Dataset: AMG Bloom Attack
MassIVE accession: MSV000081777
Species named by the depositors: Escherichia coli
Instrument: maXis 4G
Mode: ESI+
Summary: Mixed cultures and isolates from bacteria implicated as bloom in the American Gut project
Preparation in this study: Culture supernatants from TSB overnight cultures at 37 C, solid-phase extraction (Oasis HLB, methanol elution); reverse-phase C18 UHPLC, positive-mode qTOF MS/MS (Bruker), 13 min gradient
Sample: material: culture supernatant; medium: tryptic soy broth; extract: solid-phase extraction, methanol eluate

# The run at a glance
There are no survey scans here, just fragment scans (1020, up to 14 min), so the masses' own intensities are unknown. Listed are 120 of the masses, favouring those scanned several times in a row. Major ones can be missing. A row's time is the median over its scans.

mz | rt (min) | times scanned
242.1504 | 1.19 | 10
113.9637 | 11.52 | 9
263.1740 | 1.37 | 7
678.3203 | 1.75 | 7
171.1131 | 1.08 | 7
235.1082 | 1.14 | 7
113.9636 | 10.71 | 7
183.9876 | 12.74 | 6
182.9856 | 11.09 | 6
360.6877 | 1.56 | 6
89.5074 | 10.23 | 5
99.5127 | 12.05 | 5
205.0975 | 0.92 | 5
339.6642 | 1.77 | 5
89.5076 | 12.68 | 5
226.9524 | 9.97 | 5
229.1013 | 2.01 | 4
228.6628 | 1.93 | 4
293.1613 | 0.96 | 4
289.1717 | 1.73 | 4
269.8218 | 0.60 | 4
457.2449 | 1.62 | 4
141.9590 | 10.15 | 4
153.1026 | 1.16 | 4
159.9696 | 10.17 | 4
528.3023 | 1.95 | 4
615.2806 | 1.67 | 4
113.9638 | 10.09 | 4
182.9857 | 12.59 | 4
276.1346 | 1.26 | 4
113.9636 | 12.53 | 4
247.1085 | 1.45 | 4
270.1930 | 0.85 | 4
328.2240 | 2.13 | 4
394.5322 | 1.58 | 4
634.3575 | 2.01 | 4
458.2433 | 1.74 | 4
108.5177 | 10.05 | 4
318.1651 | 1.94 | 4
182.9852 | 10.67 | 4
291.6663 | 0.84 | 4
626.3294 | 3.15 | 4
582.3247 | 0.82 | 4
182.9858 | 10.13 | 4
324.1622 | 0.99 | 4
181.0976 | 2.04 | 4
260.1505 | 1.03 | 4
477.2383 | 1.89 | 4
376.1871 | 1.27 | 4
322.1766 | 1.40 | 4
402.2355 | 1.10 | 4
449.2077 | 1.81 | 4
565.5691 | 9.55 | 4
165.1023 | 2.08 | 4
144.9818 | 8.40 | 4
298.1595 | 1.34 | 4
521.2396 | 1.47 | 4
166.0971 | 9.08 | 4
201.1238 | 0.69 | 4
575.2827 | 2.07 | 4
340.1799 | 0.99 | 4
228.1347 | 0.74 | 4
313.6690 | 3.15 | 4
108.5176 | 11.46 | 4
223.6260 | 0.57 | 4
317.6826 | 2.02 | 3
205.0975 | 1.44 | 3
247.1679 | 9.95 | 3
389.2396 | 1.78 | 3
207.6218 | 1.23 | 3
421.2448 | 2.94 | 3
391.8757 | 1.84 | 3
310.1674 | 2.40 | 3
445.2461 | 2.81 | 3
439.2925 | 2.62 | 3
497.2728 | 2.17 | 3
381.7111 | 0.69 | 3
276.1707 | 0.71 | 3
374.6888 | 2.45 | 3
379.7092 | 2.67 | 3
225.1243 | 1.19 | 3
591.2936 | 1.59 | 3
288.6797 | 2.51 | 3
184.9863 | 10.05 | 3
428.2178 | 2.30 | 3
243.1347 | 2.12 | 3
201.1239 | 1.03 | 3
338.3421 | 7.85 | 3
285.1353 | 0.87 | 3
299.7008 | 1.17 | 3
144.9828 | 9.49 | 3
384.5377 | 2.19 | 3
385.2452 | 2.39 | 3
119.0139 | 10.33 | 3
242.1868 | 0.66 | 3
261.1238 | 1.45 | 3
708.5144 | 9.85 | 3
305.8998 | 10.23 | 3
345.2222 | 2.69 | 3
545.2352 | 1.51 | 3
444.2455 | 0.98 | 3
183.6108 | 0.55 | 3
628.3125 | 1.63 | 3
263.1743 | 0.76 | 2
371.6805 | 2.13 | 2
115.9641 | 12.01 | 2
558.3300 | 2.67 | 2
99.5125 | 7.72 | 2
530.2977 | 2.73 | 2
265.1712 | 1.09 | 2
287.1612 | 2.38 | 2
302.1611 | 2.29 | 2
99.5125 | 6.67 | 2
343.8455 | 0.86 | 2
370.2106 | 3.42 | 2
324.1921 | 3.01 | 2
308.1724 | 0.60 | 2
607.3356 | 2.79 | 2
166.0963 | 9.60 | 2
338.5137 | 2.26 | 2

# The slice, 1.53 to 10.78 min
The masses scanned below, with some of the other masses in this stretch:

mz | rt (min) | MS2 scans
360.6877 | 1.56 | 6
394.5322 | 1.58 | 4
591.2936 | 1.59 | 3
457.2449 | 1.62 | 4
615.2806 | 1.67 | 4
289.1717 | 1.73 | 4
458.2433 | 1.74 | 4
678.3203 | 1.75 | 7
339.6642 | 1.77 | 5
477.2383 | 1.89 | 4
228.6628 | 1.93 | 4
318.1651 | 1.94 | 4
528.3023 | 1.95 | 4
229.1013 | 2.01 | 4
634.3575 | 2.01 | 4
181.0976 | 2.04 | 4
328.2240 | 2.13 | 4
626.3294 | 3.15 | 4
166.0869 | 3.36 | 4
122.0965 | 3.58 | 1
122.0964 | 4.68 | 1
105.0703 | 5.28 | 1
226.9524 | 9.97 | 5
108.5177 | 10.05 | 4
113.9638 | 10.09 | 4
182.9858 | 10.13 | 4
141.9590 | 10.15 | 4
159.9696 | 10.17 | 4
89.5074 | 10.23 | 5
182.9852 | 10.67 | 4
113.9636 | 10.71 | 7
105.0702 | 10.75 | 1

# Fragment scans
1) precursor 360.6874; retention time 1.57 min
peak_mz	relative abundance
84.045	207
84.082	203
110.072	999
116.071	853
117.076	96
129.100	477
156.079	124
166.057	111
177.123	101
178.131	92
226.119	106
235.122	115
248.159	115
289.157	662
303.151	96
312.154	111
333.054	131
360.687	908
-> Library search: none. Formula: undetermined. Low-mass fragments fit 116.071 C5H10NO2+, 84.082 C5H10N+, 84.045 C4H6NO+.

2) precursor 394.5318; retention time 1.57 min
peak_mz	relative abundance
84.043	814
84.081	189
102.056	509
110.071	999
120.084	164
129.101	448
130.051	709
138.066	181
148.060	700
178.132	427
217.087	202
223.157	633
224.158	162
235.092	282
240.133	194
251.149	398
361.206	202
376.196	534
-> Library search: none. Formula: undetermined. Low-mass fragments fit 102.056 C4H8NO2+, 84.081 C5H10N+.

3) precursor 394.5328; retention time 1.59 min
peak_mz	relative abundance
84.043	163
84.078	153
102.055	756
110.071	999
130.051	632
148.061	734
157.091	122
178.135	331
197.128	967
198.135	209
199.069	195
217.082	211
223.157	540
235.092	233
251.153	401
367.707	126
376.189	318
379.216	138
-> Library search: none. Formula: undetermined. Low-mass fragments fit 102.055 C4H8NO2+.

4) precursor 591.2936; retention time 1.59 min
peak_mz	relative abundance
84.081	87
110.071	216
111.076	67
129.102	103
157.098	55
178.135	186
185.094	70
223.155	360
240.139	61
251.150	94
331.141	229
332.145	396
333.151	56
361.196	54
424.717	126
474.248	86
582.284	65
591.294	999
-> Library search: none. Formula: undetermined. Low-mass fragments fit 84.081 C5H10N+.

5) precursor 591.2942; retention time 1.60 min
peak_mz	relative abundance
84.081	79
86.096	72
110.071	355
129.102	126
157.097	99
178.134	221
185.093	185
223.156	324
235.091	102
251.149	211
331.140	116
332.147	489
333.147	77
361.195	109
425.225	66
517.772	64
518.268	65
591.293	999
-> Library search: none. Formula: undetermined. Low-mass fragments fit 86.096 C5H12N+, 84.081 C5H10N+.

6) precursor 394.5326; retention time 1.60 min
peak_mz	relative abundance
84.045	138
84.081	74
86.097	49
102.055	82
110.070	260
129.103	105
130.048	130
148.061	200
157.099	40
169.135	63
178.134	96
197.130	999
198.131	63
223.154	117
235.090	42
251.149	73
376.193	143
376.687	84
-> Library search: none. Formula: undetermined. Low-mass fragments fit 102.055 C4H8NO2+, 84.081 C5H10N+, 84.045 C4H6NO+.

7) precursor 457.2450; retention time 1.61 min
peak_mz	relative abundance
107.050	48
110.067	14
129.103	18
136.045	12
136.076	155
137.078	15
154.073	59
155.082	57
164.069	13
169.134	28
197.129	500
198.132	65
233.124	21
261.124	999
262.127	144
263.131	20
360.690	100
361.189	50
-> Tentatively Mabetailiamide, CC(C)C1NC(=O)C2CCCN2C(=O)C(Cc2ccc(O)cc2)NC(=O)C2CCCN2C1=O or a related isomer (C24H32N4O5, [M+H]+). Likely class: Carboxylic acids and derivatives.
Assigned peaks:
- 107.050 C7H7O+
- 136.076 C8H10NO+
- 155.082 C7H11N2O2+
- 197.129 C10H17N2O2+

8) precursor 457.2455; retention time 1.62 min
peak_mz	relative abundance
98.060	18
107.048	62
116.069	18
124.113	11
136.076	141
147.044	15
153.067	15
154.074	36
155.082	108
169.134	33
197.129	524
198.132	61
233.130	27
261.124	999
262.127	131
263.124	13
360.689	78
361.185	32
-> Tentatively Mabetailiamide, CC(C)C1NC(=O)C2CCCN2C(=O)C(Cc2ccc(O)cc2)NC(=O)C2CCCN2C1=O or a related isomer (C24H32N4O5, [M+H]+). Likely class: Carboxylic acids and derivatives.
Assigned peaks:
- 107.048 C7H7O+
- 136.076 C8H10NO+
- 155.082 C7H11N2O2+
- 197.129 C10H17N2O2+

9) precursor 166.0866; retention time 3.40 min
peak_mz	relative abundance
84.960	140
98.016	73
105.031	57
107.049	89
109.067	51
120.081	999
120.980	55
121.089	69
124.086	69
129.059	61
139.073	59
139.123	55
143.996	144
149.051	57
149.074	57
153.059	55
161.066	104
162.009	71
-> Likely formula C9H11NO2 ([M+H]+, ion C9H12NO2+).
Assigned peaks:
- 107.049 C7H7O+ loss of C2H5NO
- 120.081 C8H10N+ loss of CH2O2
- 139.073 C8H11O2+ loss of HCN
Chance of each structure for C9H11NO2 [M+H]+:
- Phenylalanine, NC(Cc1ccccc1)C(=O)O (25%)
- none of these (75%)

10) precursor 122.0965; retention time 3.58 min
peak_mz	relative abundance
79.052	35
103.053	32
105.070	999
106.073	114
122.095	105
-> Composition C8H12N+; not identified further. Likely class: Benzene and substituted derivatives.
Assigned peaks:
- 105.070 C8H9+ loss of NH3
- 122.095 C8H12N+ (precursor)

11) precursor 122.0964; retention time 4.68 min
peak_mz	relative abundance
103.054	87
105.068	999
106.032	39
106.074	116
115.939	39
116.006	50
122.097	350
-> Composition C8H12N+; not identified further. Likely class: Benzene and substituted derivatives.
Assigned peaks:
- 105.068 C8H9+ loss of NH3
- 122.097 C8H12N+ (precursor)

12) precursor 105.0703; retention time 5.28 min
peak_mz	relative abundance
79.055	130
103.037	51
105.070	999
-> Composition C8H9+; not identified further.
Assigned peaks:
- 79.055 C6H7+ loss of C2H2
- 105.070 C8H9+ (precursor)

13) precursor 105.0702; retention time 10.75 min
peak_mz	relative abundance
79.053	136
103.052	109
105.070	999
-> Composition C8H9+; not identified further.
Assigned peaks:
- 79.053 C6H7+ loss of C2H2
- 105.070 C8H9+ (precursor)
Chance of each structure for C8H10O [M+H-H2O]+:
- 1-Phenylethanol, CC(O)c1ccccc1 (25%)
- 1-ethenylcyclohexa-2,4-dien-1-ol, C=CC1(O)C=CC=CC1 (4%)
- none of these (71%)

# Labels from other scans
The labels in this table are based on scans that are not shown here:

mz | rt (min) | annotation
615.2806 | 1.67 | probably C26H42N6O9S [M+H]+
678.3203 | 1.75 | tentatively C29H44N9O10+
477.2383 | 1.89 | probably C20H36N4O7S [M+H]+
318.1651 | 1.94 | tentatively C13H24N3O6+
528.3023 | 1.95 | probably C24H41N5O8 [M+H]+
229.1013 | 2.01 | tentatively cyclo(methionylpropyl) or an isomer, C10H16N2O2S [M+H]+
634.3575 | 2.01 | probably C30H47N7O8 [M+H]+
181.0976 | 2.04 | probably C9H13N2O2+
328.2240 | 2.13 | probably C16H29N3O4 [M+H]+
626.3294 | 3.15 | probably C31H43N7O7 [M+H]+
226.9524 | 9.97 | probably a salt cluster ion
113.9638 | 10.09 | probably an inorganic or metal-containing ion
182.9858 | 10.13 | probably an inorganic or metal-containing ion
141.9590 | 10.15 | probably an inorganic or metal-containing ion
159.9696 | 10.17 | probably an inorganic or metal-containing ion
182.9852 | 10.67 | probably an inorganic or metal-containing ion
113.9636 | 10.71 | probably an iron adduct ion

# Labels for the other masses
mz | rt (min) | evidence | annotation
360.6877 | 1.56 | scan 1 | unlabelled
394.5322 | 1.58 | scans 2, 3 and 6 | unlabelled
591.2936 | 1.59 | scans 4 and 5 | unlabelled
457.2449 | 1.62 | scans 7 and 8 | tentatively Mabetailiamide or an isomer, C24H32N4O5 [M+H]+
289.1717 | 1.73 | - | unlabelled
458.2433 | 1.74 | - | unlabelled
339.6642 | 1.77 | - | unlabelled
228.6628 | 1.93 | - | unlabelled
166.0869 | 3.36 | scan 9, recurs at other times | probably C9H11NO2 [M+H]+ (perhaps background, or a peak's tail)
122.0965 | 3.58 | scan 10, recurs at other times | C8H12N+ (perhaps background, or a peak's tail)
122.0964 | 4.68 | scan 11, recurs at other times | C8H12N+ (perhaps background, or a peak's tail)
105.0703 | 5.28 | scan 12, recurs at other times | C8H9+ (perhaps background, or a peak's tail)
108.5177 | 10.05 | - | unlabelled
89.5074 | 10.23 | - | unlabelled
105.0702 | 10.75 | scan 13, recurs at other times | C8H9+ (perhaps background, or a peak's tail)